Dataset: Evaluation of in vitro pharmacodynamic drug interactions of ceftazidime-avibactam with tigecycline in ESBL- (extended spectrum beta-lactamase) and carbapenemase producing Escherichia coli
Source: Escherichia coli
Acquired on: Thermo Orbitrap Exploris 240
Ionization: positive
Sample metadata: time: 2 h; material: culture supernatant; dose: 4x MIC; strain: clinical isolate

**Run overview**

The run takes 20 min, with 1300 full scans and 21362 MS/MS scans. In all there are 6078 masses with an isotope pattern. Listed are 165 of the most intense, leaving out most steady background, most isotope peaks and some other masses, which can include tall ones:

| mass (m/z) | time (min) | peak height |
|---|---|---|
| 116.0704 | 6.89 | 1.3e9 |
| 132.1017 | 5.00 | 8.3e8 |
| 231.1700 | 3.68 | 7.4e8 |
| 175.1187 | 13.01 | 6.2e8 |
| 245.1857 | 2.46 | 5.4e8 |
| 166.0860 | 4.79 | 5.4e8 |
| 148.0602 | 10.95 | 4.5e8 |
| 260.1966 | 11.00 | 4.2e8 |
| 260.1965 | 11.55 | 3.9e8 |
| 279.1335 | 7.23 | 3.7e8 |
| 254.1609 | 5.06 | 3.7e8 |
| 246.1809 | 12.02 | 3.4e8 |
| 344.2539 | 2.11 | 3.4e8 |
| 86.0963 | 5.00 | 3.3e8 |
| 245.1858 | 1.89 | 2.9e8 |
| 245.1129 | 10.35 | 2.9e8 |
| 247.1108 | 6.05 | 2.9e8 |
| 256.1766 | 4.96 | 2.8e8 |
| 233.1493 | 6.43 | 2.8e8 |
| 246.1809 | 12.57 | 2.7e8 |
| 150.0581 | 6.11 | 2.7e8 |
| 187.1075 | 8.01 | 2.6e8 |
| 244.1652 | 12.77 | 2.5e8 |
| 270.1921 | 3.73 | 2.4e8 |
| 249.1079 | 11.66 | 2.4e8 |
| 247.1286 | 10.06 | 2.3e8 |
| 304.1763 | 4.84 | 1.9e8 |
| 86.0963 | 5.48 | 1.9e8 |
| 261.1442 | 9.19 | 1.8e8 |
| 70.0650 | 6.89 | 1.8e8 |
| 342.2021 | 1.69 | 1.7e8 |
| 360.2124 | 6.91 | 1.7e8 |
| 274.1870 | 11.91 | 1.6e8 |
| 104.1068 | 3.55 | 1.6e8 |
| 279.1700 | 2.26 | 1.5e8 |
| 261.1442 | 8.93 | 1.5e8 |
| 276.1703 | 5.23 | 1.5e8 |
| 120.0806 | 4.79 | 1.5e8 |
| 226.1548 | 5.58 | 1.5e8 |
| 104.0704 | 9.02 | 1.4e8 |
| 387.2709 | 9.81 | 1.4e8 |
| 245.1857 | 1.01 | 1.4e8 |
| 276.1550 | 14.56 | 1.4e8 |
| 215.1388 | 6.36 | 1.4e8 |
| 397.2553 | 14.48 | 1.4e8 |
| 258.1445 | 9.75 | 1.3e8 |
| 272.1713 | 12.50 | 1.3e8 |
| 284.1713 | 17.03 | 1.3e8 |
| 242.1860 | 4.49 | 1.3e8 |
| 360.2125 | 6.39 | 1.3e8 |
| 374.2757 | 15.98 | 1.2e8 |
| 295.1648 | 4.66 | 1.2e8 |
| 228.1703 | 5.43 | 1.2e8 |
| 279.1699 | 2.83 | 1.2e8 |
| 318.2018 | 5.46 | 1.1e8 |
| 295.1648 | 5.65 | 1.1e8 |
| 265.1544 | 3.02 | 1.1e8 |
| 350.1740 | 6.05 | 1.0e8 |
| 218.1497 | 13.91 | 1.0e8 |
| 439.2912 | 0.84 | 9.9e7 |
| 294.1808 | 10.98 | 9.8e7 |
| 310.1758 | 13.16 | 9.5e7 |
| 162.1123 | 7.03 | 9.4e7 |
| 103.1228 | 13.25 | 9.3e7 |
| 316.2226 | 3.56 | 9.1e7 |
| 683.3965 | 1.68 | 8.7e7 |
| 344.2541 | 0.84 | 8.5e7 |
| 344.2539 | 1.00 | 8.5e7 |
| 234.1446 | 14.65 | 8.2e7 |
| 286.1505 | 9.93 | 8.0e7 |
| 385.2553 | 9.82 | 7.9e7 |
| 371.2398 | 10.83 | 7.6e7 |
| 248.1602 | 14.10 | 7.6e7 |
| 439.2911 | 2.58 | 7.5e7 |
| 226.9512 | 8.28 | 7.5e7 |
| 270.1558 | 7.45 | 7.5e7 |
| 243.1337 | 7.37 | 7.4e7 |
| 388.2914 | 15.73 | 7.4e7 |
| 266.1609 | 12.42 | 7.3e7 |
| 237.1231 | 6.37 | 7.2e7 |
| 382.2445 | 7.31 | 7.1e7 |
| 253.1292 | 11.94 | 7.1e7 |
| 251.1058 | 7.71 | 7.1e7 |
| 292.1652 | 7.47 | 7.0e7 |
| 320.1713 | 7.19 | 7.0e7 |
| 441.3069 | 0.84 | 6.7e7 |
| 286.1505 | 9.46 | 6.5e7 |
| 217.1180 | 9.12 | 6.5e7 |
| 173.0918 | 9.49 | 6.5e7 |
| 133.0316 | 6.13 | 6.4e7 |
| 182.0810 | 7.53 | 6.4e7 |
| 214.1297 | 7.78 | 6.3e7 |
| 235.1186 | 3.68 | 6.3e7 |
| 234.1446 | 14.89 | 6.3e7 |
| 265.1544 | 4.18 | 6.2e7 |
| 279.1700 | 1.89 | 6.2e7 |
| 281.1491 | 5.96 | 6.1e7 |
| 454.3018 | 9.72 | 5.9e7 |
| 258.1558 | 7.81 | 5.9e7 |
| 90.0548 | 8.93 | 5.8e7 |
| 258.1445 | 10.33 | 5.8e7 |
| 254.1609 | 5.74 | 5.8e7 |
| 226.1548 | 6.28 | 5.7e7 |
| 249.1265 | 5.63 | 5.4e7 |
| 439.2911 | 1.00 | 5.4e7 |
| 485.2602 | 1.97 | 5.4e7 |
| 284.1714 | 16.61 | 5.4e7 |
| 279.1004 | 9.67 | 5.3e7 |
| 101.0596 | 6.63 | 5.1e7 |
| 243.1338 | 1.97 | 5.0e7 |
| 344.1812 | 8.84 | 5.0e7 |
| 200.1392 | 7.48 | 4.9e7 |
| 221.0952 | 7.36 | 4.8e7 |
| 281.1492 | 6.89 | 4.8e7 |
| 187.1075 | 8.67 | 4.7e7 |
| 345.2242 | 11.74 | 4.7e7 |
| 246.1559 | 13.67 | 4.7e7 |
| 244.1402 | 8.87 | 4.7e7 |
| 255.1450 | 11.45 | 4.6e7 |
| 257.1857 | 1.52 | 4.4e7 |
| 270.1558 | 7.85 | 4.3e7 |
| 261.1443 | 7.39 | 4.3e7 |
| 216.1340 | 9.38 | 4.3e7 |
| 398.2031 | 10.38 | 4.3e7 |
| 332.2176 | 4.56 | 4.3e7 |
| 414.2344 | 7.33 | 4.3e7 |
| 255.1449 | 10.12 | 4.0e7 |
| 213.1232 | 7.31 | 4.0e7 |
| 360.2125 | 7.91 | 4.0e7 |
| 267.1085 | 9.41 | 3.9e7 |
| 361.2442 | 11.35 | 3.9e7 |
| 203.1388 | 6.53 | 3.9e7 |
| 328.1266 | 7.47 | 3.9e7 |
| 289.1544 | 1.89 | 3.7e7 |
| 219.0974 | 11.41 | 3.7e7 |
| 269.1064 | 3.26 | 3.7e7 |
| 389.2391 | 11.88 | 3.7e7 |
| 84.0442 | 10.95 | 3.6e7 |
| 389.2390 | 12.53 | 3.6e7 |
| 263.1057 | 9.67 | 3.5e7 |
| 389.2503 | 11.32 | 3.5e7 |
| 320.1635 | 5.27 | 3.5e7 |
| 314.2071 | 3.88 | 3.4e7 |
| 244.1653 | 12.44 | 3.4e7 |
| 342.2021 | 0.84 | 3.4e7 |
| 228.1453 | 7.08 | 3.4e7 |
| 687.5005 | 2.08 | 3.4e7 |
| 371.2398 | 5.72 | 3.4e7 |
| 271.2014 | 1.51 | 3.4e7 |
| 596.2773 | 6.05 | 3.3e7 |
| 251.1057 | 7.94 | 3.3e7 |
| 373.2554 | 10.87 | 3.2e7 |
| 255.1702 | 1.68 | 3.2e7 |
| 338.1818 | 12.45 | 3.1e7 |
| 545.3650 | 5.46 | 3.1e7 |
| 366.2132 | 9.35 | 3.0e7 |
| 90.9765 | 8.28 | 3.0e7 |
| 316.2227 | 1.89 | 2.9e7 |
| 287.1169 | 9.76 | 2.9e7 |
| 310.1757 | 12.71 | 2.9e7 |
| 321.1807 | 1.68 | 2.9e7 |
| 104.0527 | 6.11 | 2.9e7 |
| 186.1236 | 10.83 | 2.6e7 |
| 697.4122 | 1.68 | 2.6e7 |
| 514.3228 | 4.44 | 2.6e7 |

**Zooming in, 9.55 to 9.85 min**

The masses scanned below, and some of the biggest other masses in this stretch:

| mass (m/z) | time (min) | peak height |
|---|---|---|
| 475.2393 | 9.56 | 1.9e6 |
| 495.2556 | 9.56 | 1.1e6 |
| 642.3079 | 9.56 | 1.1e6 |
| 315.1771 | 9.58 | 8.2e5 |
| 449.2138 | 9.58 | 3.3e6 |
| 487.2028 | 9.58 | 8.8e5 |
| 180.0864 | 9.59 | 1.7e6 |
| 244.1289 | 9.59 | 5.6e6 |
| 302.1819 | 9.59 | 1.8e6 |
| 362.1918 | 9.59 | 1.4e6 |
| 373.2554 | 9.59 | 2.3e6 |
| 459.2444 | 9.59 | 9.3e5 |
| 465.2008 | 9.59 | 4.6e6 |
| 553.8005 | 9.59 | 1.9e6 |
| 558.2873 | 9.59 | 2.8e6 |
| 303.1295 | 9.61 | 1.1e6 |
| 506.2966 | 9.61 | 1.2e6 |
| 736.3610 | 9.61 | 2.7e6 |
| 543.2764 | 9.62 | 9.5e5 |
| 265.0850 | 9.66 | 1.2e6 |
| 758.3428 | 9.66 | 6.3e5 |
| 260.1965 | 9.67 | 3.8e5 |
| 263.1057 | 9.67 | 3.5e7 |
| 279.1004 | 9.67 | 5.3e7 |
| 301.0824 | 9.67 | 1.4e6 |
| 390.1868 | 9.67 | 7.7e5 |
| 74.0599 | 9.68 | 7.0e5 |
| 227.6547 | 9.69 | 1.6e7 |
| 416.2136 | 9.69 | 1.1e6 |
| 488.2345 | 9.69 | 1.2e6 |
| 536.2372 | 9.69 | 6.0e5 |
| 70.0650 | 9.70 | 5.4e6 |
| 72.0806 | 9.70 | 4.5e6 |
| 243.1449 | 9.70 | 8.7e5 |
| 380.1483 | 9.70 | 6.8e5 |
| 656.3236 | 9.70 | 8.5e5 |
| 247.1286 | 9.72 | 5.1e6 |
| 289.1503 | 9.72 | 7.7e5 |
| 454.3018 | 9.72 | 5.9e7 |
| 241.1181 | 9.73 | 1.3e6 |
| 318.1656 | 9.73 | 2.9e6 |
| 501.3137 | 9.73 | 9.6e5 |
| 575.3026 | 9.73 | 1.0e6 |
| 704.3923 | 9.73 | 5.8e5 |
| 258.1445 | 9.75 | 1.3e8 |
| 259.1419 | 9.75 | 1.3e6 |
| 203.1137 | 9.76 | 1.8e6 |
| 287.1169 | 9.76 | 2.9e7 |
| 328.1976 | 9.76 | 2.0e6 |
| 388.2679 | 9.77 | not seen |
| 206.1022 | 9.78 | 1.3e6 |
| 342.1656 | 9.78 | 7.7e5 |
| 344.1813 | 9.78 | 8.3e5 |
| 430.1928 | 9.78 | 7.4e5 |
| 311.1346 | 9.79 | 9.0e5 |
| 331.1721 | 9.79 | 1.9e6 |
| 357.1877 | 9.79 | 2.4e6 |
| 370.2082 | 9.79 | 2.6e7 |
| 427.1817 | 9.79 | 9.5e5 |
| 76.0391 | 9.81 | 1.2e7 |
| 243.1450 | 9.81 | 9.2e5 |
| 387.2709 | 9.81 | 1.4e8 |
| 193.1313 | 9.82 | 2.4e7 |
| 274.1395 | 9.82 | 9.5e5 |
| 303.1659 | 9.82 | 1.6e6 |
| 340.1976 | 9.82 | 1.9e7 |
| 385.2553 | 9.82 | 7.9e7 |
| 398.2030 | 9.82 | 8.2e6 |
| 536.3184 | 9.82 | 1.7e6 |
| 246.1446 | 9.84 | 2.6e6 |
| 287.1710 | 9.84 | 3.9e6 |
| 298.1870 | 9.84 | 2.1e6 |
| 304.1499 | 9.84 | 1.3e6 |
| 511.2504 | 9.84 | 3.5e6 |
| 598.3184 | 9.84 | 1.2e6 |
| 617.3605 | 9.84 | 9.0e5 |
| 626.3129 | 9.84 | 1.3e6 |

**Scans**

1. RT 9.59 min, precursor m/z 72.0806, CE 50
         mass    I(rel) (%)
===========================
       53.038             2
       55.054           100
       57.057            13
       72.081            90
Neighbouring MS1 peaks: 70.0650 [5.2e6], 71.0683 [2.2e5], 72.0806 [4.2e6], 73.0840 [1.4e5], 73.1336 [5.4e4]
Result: Composition C4H10N+; not identified further. Confidence 1.00.
Annotated peaks: 72.081 C4H10N+ (precursor) | 55.054 C4H7+ loss of NH3

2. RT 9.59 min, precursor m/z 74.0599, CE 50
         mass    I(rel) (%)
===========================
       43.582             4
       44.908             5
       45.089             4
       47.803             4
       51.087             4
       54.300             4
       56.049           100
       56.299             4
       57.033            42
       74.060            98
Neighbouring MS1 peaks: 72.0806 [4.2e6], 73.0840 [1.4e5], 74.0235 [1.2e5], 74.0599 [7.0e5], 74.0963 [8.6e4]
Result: Likely formula C3H7NO ([M+H]+, ion C3H8NO+). Confidence 0.92.
Candidates for C3H7NO [M+H]+, with the chance of each: Aminoacetone, CC(=O)CN, p=0.37 | Propanamide, CCC(N)=O, p=0.08 | not listed, p=0.55
Annotated peaks: 74.060 C3H8NO+ (precursor) | 57.033 C3H5O+ loss of NH3 | 56.049 C3H6N+ loss of H2O

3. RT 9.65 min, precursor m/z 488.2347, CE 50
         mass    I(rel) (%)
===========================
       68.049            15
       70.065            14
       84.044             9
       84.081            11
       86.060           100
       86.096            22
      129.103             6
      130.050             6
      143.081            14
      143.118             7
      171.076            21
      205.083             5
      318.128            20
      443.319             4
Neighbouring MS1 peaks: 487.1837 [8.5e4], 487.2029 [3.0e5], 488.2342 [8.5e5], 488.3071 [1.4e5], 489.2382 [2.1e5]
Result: [M+H]+ of C20H33N5O9; a weak lead is CC(C)CC(NC(=O)CN)C(=O)N1CC(O)CC1C(=O)NCC(=O)NC(CCC(=O)O)C(=O)O or something close to it. Confidence 0.51.
Candidates for C20H33N5O9 [M+H]+, with the chance of each: CC(C)CC(NC(=O)CN)C(=O)N1CC(O)CC1C(=O)NCC(=O)NC(CCC(=O)O)C(=O)O, p=0.24 | not listed, p=0.76
Annotated peaks: 318.128 C12H20N3O7+ loss of C8H14N2O2 | 171.076 C7H11N2O3+ | 143.118 C7H15N2O+ | 143.081 C6H11N2O2+ | 130.050 C5H8NO3+ | 129.103 C6H13N2O+ | 86.096 C5H12N+ | 86.060 C4H8NO+ | 84.081 C5H10N+ | 84.044 C4H6NO+ | 70.065 C4H8N+ | 68.049 C4H6N+

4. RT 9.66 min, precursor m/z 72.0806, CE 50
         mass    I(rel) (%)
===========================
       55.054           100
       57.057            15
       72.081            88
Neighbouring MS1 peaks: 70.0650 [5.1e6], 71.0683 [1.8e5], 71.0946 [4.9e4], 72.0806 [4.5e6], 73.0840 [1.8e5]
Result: Composition C4H10N+; not identified further. Possibly formed in the source. Confidence 1.00.
Annotated peaks: 72.081 C4H10N+ (precursor) | 55.054 C4H7+ loss of NH3

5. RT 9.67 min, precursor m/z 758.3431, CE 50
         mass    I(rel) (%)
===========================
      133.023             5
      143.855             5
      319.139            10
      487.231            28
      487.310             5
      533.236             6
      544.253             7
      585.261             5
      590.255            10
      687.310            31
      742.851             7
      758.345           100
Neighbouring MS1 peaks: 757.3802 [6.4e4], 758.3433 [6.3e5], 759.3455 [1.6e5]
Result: Likely formula C32H49N9O11 ([M+Na]+, ion C32H49N9NaO11+). Confidence 0.75.
Annotated peaks: 758.345 C32H49N9NaO11+ (precursor) | 687.310 C31H43N8O10+

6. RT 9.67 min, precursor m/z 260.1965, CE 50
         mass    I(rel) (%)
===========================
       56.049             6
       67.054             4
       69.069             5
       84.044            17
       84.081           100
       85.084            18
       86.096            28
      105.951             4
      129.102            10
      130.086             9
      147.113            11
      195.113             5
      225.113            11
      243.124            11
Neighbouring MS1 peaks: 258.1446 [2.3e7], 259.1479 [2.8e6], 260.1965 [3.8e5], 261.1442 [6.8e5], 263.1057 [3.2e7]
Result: [M+H]+ of C12H25N3O3; a weak lead is H-Lys-Leu-OH, CC(C)CC(NC(=O)C(N)CCCCN)C(=O)O or something close to it. Confidence 0.57. Likely class: Carboxylic acids and derivatives.
Annotated peaks: 147.113 C6H15N2O2+ loss of C6H11NO | 130.086 C6H12NO2+ loss of C6H14N2O | 129.102 C6H13N2O+ loss of C6H13NO2 | 86.096 C5H12N+ loss of C7H14N2O3 | 84.081 C5H10N+ loss of C7H16N2O3 | 84.044 C4H6NO+ loss of C8H20N2O2 | 69.069 C5H9+ loss of C7H17N3O3 | 67.054 C5H7+ loss of C7H19N3O3 | 56.049 C3H6N+

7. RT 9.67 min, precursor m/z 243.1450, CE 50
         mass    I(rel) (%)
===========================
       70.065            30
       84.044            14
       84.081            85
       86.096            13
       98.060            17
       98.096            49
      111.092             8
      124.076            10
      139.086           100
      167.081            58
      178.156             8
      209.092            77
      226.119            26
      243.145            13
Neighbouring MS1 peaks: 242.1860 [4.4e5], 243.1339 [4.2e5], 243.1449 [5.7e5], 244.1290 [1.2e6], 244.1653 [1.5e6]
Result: Composition C10H19N4O3+; not identified further. Confidence 0.94. Likely class: Carboxylic acids and derivatives.
Candidates for C10H18N4O3 [M+H]+, with the chance of each: 2-amino-N-(2-oxoazepan-3-yl)butanediamide, NC(=O)CC(N)C(=O)NC1CCCCNC1=O, p=0.20 | not listed, p=0.80
Annotated peaks: 243.145 C10H19N4O3+ (precursor) | 226.119 C10H16N3O3+ loss of NH3 | 167.081 C8H11N2O2+ loss of C2H8N2O | 139.086 C7H11N2O+ loss of C3H8N2O2 | 124.076 C7H10NO+ loss of C3H9N3O2 | 111.092 C6H11N2+ loss of C4H8N2O3 | 98.096 C6H12N+ loss of C4H7N3O3 | 98.060 C5H8NO+ loss of C5H11N3O2 | 86.096 C5H12N+ loss of C5H7N3O3 | 84.081 C5H10N+ loss of C5H9N3O3 | 84.044 C4H6NO+ loss of C6H13N3O2 | 70.065 C4H8N+ loss of C6H11N3O3

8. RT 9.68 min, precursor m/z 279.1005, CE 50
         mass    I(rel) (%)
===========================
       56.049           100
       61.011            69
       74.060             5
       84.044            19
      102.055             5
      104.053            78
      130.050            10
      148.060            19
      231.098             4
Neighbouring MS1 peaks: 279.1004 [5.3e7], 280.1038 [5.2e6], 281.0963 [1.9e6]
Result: [M+H]+ of C10H18N2O5S; a weak lead is Met-Glu, CSCCC(N)C(=O)NC(CCC(=O)O)C(=O)O or something close to it. Confidence 0.61.
Annotated peaks: 231.098 C9H15N2O5+ loss of CH4S | 148.060 C5H10NO4+ loss of C5H9NOS | 130.050 C5H8NO3+ loss of C5H11NO2S | 104.053 C4H10NS+ loss of C6H9NO5 | 102.055 C4H8NO2+ loss of C6H11NO3S | 84.044 C4H6NO+ loss of C6H13NO4S | 74.060 C3H8NO+ | 61.011 C2H5S+ | 56.049 C3H6N+

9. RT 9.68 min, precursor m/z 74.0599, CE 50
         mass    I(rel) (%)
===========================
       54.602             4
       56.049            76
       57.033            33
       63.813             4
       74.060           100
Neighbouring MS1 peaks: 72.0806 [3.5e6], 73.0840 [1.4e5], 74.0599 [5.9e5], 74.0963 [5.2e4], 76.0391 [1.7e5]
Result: Likely formula C3H7NO ([M+H]+, ion C3H8NO+). Confidence 0.89.
Candidates for C3H7NO [M+H]+, with the chance of each: Aminoacetone, CC(=O)CN, p=0.39 | Propanamide, CCC(N)=O, p=0.09 | 2-aminoprop-2-en-1-ol, C=C(N)CO, p=0.03 | not listed, p=0.49
Annotated peaks: 74.060 C3H8NO+ (precursor) | 57.033 C3H5O+ loss of NH3 | 56.049 C3H6N+ loss of H2O

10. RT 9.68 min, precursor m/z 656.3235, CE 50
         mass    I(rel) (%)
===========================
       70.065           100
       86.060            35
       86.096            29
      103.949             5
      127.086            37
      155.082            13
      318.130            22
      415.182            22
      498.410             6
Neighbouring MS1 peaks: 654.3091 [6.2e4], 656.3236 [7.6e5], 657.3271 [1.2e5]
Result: Likely formula C28H45N7O11 ([M+H]+, ion C28H46N7O11+). Confidence 0.90.
Annotated peaks: 415.182 C17H27N4O8+ | 155.082 C7H11N2O2+ | 127.086 C6H11N2O+ | 86.096 C5H12N+ | 86.060 C4H8NO+ | 70.065 C4H8N+

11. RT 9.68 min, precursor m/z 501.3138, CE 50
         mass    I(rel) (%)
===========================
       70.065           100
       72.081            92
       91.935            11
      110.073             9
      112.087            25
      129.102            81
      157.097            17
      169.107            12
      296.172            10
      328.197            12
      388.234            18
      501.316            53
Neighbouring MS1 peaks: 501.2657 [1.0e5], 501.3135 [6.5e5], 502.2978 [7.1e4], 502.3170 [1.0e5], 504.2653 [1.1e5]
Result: Likely formula C21H40N8O6 ([M+H]+, ion C21H41N8O6+). Confidence 0.97.
Annotated peaks: 501.316 C21H41N8O6+ (precursor) | 388.234 C20H30N5O3+ | 328.197 C14H26N5O4+ loss of C7H15N3O2 | 296.172 C13H22N5O3+ | 157.097 C7H13N2O2+ | 129.102 C6H13N2O+ | 112.087 C5H10N3+ | 72.081 C4H10N+ | 70.065 C4H8N+

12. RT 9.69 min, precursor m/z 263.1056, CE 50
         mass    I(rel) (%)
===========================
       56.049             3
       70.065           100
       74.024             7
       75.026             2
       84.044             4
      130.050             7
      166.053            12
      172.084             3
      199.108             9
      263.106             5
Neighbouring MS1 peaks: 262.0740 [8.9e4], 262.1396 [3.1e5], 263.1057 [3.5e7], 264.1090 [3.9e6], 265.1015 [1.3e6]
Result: Likely formula C10H18N2O4S ([M+H]+, ion C10H19N2O4S+). Confidence 1.00. Likely class: Carboxylic acids and derivatives.
Candidates for C10H18N2O4S [M+H]+, with the chance of each: CS(=O)CCC(NC(=O)C1CCCN1)C(=O)O (in silico), p=0.21 | not listed, p=0.79
Annotated peaks: 263.106 C10H19N2O4S+ (precursor) | 199.108 C9H15N2O3+ loss of CH4OS | 166.053 C5H12NO3S+ loss of C5H7NO | 130.050 C5H8NO3+ loss of C5H11NOS | 84.044 C4H6NO+ loss of C6H13NO3S | 74.024 C2H4NO2+ loss of C8H15NO2S | 70.065 C4H8N+ loss of C6H11NO4S

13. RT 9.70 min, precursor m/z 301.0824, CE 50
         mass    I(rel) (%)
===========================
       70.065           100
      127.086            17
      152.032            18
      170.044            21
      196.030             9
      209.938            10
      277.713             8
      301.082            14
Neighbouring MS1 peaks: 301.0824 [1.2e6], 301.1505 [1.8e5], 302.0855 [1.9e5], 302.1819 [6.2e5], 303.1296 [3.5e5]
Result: Comes out with scan 8, and together they fit one molecule, C10H18N2O5S, as [M+H]+ there and [M+Na]+ here. The ion is then C10H18N2NaO5S+.
Candidates for C10H18N2O5S [M+Na]+, with the chance of each: Met-Glu, CSCCC(N)C(=O)NC(CCC(=O)O)C(=O)O, p=0.11 | not listed, p=0.89
Annotated peaks: 301.082 C10H18N2NaO5S+ (precursor) | 170.044 C7H8NO4+ | 152.032 C5H7NNaO3+ loss of C5H11NO2S | 127.086 C6H11N2O+ loss of C4H7NaO4S | 70.065 C4H8N+

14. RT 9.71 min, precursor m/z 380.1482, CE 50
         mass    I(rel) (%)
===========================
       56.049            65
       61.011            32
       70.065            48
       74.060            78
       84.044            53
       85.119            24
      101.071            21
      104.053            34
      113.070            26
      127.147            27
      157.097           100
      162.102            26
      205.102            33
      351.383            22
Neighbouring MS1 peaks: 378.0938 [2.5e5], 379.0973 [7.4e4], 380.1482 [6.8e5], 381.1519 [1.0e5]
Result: [M+H]+ of C14H25N3O7S; a weak lead is Thr-Met-Glu, CSCCC(NC(=O)C(N)C(C)O)C(=O)NC(CCC(=O)O)C(=O)O or something close to it. Confidence 0.60.
Annotated peaks: 162.102 C9H12N3+ | 157.097 C7H13N2O2+ | 127.147 C9H19+ | 113.070 C5H9N2O+ | 104.053 C4H10NS+ | 101.071 C4H9N2O+ | 84.044 C4H6NO+ | 74.060 C3H8NO+ | 70.065 C4H8N+ | 61.011 C2H5S+ | 56.049 C3H6N+

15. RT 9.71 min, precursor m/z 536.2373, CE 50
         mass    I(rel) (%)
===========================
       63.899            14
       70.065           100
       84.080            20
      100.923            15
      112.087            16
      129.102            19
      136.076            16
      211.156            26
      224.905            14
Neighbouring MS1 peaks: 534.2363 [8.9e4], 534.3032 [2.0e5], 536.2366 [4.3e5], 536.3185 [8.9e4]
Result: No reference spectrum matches. No formula scored well. By mass alone: 129.102 C6H13N2O+, 112.087 C5H10N3+, 84.080 C5H10N+, 70.065 C4H8N+.

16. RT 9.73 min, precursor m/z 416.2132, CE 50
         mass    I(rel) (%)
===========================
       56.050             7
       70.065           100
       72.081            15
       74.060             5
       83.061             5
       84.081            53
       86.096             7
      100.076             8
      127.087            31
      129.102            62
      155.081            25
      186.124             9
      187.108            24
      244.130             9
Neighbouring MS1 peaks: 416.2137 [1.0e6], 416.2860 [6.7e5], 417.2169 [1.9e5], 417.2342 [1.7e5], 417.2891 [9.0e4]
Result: Likely formula C17H29N5O7 ([M+H]+, ion C17H30N5O7+). Confidence 0.93.
Annotated peaks: 187.108 C8H15N2O3+ | 186.124 C8H16N3O2+ | 155.081 C7H11N2O2+ | 129.102 C6H13N2O+ | 127.087 C6H11N2O+ | 100.076 C5H10NO+ | 86.096 C5H12N+ | 84.081 C5H10N+ | 83.061 C4H7N2+ | 74.060 C3H8NO+ | 72.081 C4H10N+ | 70.065 C4H8N+ | 56.050 C3H6N+

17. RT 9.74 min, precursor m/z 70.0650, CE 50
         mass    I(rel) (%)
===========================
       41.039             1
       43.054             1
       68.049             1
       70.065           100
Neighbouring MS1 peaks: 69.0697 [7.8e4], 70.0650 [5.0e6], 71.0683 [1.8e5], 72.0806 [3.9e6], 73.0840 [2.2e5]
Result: Composition C4H8N+; not identified further. Confidence 0.99.
Annotated peaks: 70.065 C4H8N+ (precursor) | 43.054 C3H7+ loss of HCN | 41.039 C3H5+ loss of CH3N

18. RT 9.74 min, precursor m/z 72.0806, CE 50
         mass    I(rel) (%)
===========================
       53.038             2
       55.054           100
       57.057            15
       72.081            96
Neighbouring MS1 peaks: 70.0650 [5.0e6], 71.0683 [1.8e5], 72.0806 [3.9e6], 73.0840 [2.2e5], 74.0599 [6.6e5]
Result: Composition C4H10N+; not identified further. Possibly formed in the source. Confidence 1.00.
Annotated peaks: 72.081 C4H10N+ (precursor) | 55.054 C4H7+ loss of NH3

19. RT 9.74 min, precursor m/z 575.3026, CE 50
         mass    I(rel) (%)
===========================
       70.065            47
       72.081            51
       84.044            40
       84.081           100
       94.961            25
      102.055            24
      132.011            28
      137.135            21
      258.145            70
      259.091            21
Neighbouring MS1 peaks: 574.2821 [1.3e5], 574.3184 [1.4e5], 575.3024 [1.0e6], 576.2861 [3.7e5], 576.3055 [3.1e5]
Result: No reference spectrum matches. No formula scored well. By mass alone: 102.055 C4H8NO2+, 84.081 C5H10N+, 84.044 C4H6NO+, 72.081 C4H10N+, 70.065 C4H8N+.

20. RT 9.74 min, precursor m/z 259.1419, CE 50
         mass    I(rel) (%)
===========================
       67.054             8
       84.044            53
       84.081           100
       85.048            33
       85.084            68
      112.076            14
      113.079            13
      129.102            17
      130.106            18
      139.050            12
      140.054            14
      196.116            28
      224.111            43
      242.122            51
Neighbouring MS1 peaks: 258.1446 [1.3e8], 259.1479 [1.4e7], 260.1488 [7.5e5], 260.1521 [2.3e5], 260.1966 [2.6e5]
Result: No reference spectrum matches. No formula scored well. By mass alone: 139.050 C6H7N2O2+, 129.102 C6H13N2O+, 112.076 C6H10NO+, 84.081 C5H10N+, 84.044 C4H6NO+, 67.054 C5H7+. The spectrum may be mixed.

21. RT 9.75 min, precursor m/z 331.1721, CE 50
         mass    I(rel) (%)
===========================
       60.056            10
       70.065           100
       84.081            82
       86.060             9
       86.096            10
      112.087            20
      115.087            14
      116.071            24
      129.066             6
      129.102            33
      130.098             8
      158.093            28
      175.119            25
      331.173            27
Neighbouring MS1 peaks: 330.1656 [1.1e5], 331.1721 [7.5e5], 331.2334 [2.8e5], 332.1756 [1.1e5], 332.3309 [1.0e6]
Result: Likely formula C12H22N6O5 ([M+H]+, ion C12H23N6O5+). Confidence 0.97. Likely class: Carboxylic acids and derivatives.
Annotated peaks: 331.173 C12H23N6O5+ (precursor) | 175.119 C6H15N4O2+ loss of C6H8N2O3 | 158.093 C6H12N3O2+ loss of C6H11N3O3 | 130.098 C5H12N3O+ | 129.102 C6H13N2O+ | 129.066 C5H9N2O2+ | 116.071 C5H10NO2+ | 115.087 C5H11N2O+ | 112.087 C5H10N3+ | 86.096 C5H12N+ | 86.060 C4H8NO+ | 84.081 C5H10N+ | 70.065 C4H8N+

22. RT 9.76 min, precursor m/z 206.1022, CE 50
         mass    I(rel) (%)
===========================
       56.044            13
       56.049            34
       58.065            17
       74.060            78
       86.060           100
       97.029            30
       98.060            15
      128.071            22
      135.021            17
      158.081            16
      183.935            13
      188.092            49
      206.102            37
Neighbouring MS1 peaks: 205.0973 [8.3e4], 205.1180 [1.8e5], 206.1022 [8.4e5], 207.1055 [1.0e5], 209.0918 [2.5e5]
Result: Likely formula C8H15NO5 ([M+H]+, ion C8H16NO5+). This scan alone may not settle the call. Confidence 0.72.
Candidates for C8H15NO5 [M+H]+, with the chance of each: CNC1C2OCC(CO)(O2)C(O)C1O, p=0.06 | CC(=O)N(C)C1C(O)OC(CO)C1O (in silico), p=0.06 | not listed, p=0.88
Annotated peaks: 206.102 C8H16NO5+ (precursor) | 188.092 C8H14NO4+ loss of H2O | 158.081 C7H12NO3+ loss of CH4O2 | 128.071 C6H10NO2+ loss of C2H6O3 | 98.060 C5H8NO+ loss of C3H8O4 | 97.029 C5H5O2+ | 86.060 C4H8NO+ loss of C4H8O4 | 74.060 C3H8NO+ loss of C5H8O4 | 58.065 C3H8N+ loss of C5H8O5 | 56.049 C3H6N+ loss of C5H10O5

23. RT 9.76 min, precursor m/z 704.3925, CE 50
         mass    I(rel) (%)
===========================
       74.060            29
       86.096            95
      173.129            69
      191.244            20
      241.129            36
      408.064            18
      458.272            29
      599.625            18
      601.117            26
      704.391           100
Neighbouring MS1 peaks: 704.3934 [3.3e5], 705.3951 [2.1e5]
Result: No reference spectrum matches. No formula scored well. By mass alone: 86.096 C5H12N+, 74.060 C3H8NO+.

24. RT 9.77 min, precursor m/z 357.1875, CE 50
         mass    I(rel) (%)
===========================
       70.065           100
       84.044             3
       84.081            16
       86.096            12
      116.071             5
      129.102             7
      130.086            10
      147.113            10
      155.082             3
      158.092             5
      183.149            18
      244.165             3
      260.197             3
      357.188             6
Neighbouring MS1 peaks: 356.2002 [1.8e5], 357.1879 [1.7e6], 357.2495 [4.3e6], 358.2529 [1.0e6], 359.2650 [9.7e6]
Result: Best ion formula, uncertain: C14H25N6O5+. Confidence 0.69. The spectrum may be mixed.
Candidates for C14H24N6O5 [M+H]+, with the chance of each: PyroGlu-Ala-Arg, CC(NC(=O)C1CCC(=O)N1)C(=O)NC(CCCN=C(N)N)C(=O)O, p=0.25 | not listed, p=0.75
Annotated peaks: 357.188 C14H25N6O5+ (precursor) | 183.149 C10H19N2O+ loss of C4H6N4O4 | 158.092 C6H12N3O2+ loss of C8H13N3O3 | 147.113 C6H15N2O2+ | 130.086 C6H12NO2+ | 129.102 C6H13N2O+ | 116.071 C5H10NO2+ | 86.096 C5H12N+ | 84.081 C5H10N+ | 70.065 C4H8N+

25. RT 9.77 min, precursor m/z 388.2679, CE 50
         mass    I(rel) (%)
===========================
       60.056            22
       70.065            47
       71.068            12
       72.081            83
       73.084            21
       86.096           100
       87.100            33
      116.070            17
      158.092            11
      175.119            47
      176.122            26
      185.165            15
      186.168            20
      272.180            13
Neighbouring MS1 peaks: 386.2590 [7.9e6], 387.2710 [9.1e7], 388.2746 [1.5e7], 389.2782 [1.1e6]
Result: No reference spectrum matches. No formula scored well. By mass alone: 116.070 C5H10NO2+, 86.096 C5H12N+, 72.081 C4H10N+, 70.065 C4H8N+.

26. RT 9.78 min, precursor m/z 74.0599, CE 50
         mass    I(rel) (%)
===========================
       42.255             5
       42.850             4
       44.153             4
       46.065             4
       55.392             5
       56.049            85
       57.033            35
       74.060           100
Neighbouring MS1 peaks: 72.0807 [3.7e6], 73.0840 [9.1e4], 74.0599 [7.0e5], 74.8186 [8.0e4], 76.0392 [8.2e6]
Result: Likely formula C3H7NO ([M+H]+, ion C3H8NO+). Confidence 0.89.
Candidates for C3H7NO [M+H]+, with the chance of each: Aminoacetone, CC(=O)CN, p=0.39 | Propanamide, CCC(N)=O, p=0.09 | 2-aminoprop-2-en-1-ol, C=C(N)CO, p=0.03 | not listed, p=0.49
Annotated peaks: 74.060 C3H8NO+ (precursor) | 57.033 C3H5O+ loss of NH3 | 56.049 C3H6N+ loss of H2O | 46.065 C2H8N+ loss of CO

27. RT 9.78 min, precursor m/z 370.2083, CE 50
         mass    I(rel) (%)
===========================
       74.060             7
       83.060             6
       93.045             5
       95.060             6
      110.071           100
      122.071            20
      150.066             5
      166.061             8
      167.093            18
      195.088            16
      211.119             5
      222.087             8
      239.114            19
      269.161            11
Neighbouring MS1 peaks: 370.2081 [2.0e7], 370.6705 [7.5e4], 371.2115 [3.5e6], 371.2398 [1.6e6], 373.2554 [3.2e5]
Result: [M+H]+ of C16H27N5O5; a weak lead is CCC(C)C(NC(=O)C(Cc1cnc[nH]1)NC(=O)C(N)C(C)O)C(=O)O or something close to it. Confidence 0.51. Likely class: Polypeptides.
Annotated peaks: 269.161 C12H21N4O3+ loss of C4H7NO2 | 239.114 C10H15N4O3+ loss of C6H13NO2 | 222.087 C10H12N3O3+ loss of C6H16N2O2 | 211.119 C9H15N4O2+ loss of C7H13NO3 | 195.088 C8H11N4O2+ loss of C8H17NO3 | 167.093 C7H11N4O+ | 166.061 C7H8N3O2+ | 150.066 C7H8N3O+ | 122.071 C6H8N3+ | 110.071 C5H8N3+ | 95.060 C5H7N2+ | 93.045 C5H5N2+ | 83.060 C4H7N2+ | 74.060 C3H8NO+

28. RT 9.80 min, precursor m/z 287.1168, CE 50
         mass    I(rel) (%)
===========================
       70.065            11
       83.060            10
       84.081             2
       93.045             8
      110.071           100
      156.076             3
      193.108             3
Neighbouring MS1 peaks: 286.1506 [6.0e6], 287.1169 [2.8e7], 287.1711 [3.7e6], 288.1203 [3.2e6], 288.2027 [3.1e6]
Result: Likely formula C11H18N4O3S ([M+H]+, ion C11H19N4O3S+). Confidence 1.00. Likely class: Carboxylic acids and derivatives.
Annotated peaks: 110.071 C5H8N3+ loss of C6H11NO3S | 93.045 C5H5N2+ loss of C6H14N2O3S | 83.060 C4H7N2+ | 70.065 C4H8N+

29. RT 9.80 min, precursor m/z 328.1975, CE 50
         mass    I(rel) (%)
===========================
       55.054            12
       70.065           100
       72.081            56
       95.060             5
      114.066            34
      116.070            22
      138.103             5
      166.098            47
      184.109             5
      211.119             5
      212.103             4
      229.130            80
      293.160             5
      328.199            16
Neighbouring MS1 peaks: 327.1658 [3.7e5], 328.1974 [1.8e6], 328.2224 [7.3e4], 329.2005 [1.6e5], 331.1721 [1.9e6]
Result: Composition C14H26N5O4+; not identified further. Confidence 0.99. Likely class: Carboxylic acids and derivatives.
Annotated peaks: 328.199 C14H26N5O4+ (precursor) | 293.160 C14H21N4O3+ loss of H2O + NH3 | 229.130 C9H17N4O3+ loss of C5H9NO | 212.103 C9H14N3O3+ loss of C5H12N2O | 211.119 C9H15N4O2+ loss of C5H11NO2 | 184.109 C8H14N3O2+ loss of C6H12N2O2 | 166.098 C8H12N3O+ loss of C6H14N2O3 | 138.103 C7H12N3+ loss of C7H14N2O4 | 116.070 C5H10NO2+ | 114.066 C4H8N3O+ | 95.060 C5H7N2+ | 72.081 C4H10N+ | 70.065 C4H8N+ | 55.054 C4H7+

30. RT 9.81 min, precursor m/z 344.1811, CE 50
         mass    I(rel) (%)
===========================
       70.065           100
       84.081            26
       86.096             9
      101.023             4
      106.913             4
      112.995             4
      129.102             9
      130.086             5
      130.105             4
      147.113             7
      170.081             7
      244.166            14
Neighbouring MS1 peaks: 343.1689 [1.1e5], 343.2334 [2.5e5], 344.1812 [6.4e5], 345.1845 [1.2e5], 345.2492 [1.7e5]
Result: Likely formula C15H25N3O6 ([M+H]+, ion C15H26N3O6+). Confidence 1.00.
Candidates for C15H25N3O6 [M+H]+, with the chance of each: NCCCCC(NC(=O)C1CCCN1C(=O)CCC(=O)O)C(=O)O (in silico), p=0.13 | not listed, p=0.87
Annotated peaks: 244.166 C11H22N3O3+ loss of C4H4O3 | 170.081 C8H12NO3+ loss of C7H14N2O3 | 147.113 C6H15N2O2+ loss of C9H11NO4 | 130.086 C6H12NO2+ | 129.102 C6H13N2O+ | 101.023 C4H5O3+ | 86.096 C5H12N+ | 84.081 C5H10N+ | 70.065 C4H8N+

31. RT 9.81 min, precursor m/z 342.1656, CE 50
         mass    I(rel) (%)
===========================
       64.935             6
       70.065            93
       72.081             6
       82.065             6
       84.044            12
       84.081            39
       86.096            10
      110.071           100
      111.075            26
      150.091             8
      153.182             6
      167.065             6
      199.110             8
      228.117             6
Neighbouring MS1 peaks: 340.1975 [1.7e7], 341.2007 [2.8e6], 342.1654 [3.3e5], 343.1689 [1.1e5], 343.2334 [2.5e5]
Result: Likely formula C15H23N3O6 ([M+H]+, ion C15H24N3O6+). Confidence 0.97.
Annotated peaks: 150.091 C9H12NO+ loss of C6H12N2O5 | 110.071 C5H8N3+ | 86.096 C5H12N+ | 84.081 C5H10N+ | 84.044 C4H6NO+ | 82.065 C5H8N+ | 72.081 C4H10N+ | 70.065 C4H8N+

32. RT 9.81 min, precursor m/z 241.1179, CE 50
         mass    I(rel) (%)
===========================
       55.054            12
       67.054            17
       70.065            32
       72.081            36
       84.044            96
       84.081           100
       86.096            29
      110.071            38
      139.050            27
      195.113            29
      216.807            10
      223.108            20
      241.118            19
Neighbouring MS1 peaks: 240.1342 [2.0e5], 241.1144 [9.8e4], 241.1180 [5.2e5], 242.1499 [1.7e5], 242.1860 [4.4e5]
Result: Composition C11H17N2O4+; not identified further. Confidence 1.00. Likely class: Carboxylic acids and derivatives.
Annotated peaks: 241.118 C11H17N2O4+ (precursor) | 223.108 C11H15N2O3+ loss of H2O | 195.113 C10H15N2O2+ loss of CH2O2 | 139.050 C6H7N2O2+ loss of C5H10O2 | 86.096 C5H12N+ loss of C6H5NO4 | 84.081 C5H10N+ loss of C6H7NO4 | 84.044 C4H6NO+ loss of C7H11NO3 | 72.081 C4H10N+ loss of C7H7NO4 | 70.065 C4H8N+ loss of C7H9NO4 | 67.054 C5H7+ loss of C6H10N2O4 | 55.054 C4H7+ loss of C7H10N2O4

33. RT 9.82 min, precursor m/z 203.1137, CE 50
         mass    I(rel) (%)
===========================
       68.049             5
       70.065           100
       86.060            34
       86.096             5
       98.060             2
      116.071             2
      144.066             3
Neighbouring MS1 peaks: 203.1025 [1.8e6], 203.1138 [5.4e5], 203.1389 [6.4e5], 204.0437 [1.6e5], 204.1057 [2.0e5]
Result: Composition C7H15N4O3+; not identified further. Confidence 1.00.
Annotated peaks: 86.096 C5H12N+ loss of C2H3N3O3 | 86.060 C4H8NO+ loss of C3H7N3O2 | 70.065 C4H8N+ loss of C3H7N3O3 | 68.049 C4H6N+ loss of C3H9N3O3

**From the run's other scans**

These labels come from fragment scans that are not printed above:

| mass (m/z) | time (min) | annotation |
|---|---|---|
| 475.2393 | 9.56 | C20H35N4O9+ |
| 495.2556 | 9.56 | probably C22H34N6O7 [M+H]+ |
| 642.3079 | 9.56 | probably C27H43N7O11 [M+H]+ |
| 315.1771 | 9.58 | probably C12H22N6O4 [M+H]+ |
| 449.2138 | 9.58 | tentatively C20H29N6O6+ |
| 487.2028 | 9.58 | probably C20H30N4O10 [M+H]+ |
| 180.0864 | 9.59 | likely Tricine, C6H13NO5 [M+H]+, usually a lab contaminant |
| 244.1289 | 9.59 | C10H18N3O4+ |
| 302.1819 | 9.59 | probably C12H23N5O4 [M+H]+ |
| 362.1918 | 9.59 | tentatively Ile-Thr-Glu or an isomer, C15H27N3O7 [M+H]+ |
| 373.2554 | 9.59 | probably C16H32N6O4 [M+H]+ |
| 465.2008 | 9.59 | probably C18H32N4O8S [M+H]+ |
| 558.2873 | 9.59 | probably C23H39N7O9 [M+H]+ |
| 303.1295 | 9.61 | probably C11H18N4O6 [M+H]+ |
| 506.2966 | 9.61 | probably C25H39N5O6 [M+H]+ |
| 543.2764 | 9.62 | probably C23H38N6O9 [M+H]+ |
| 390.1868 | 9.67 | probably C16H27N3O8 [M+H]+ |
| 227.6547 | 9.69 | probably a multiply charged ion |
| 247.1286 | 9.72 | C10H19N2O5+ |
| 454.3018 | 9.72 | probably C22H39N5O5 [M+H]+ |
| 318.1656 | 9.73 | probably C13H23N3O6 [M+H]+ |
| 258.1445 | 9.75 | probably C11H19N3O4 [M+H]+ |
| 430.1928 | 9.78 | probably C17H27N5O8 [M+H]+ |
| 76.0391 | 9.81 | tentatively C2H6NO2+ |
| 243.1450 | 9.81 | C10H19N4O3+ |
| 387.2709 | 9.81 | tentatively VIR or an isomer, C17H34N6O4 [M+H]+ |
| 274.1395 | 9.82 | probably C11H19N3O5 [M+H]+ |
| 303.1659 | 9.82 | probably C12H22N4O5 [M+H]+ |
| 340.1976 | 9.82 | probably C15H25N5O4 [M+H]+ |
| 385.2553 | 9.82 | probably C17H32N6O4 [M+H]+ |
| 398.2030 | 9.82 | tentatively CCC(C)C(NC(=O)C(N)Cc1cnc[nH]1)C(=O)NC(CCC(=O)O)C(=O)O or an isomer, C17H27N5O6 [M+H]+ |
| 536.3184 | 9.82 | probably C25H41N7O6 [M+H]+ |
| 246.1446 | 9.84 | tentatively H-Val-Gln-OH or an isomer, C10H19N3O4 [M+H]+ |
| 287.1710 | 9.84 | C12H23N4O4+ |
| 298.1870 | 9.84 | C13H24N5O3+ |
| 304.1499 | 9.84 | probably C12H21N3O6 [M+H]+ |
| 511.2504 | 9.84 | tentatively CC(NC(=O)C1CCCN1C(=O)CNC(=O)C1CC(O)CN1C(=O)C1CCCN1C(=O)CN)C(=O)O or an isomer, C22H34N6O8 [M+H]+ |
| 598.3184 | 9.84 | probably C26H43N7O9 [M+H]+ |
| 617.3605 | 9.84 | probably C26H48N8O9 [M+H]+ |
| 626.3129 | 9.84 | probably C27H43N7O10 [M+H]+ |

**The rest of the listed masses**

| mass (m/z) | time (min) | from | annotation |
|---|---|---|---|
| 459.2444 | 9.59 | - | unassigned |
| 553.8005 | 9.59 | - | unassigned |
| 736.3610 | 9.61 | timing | probably [M+H]+ of the molecule that gives 758.3428 (C32H49N9O11) |
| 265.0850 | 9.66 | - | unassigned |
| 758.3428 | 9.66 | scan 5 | probably C32H49N9O11 [M+Na]+ |
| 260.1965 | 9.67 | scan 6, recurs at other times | tentatively H-Lys-Leu-OH or an isomer, C12H25N3O3 [M+H]+ (perhaps background, or a peak's tail) |
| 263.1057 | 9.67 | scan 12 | probably C10H18N2O4S [M+H]+ |
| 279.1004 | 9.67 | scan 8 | tentatively Met-Glu or an isomer, C10H18N2O5S [M+H]+ |
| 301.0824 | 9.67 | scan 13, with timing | probably [M+Na]+ of the molecule that gives 279.1004 (tentatively Met-Glu or an isomer) |
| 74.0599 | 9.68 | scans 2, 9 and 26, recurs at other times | probably C3H7NO [M+H]+ (perhaps background, or a peak's tail) |
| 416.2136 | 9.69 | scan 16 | probably C17H29N5O7 [M+H]+ |
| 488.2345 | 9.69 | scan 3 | tentatively CC(C)CC(NC(=O)CN)C(=O)N1CC(O)CC1C(=O)NCC(=O)NC(CCC(=O)O)C(=O)O or an isomer, C20H33N5O9 [M+H]+ |
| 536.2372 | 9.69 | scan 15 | unassigned |
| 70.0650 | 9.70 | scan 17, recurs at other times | C4H8N+ (perhaps background, or a peak's tail) |
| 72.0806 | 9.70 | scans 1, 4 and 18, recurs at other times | C4H10N+ (perhaps background, or a peak's tail) |
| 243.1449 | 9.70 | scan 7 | C10H19N4O3+ |
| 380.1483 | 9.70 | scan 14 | tentatively Thr-Met-Glu or an isomer, C14H25N3O7S [M+H]+ |
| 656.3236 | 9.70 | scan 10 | probably C28H45N7O11 [M+H]+ |
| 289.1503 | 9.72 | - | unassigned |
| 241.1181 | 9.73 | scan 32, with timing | probably [M+H-NH3]+ of the molecule that gives 258.1445 (C11H19N3O4) |
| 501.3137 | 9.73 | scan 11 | probably C21H40N8O6 [M+H]+ |
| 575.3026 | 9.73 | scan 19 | unassigned |
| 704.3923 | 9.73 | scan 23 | unassigned |
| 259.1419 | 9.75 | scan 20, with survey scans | probably an isotope peak of 258.1445 |
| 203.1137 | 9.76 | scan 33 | C7H15N4O3+ |
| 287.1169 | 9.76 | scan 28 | probably C11H18N4O3S [M+H]+ |
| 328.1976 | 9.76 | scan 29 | C14H26N5O4+ |
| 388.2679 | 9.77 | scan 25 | unassigned |
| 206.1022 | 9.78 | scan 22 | probably C8H15NO5 [M+H]+ |
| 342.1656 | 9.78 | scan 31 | probably C15H23N3O6 [M+H]+ |
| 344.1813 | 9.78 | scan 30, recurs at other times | probably C15H25N3O6 [M+H]+ (perhaps background, or a peak's tail) |
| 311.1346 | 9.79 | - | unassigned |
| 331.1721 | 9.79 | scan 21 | probably C12H22N6O5 [M+H]+ |
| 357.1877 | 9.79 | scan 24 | tentatively C14H25N6O5+ (the spectrum may be mixed) |
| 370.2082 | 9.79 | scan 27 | tentatively CCC(C)C(NC(=O)C(Cc1cnc[nH]1)NC(=O)C(N)C(C)O)C(=O)O or an isomer, C16H27N5O5 [M+H]+ |
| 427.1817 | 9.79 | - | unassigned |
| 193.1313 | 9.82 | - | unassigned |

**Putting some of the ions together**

- At 9.66 min, 2 masses probably come from one molecule, C32H49N9O11: 758.3428 [M+Na]+ and 736.3610 [M+H]+.
- At 9.67 min, 2 masses probably come from one molecule, tentatively Met-Glu or an isomer (C10H18N2O5S): 279.1004 [M+H]+ and 301.0824 [M+Na]+.
- At 9.75 min, 2 masses probably come from one molecule, C11H19N3O4: 258.1445 [M+H]+ and 241.1181 [M+H-NH3]+.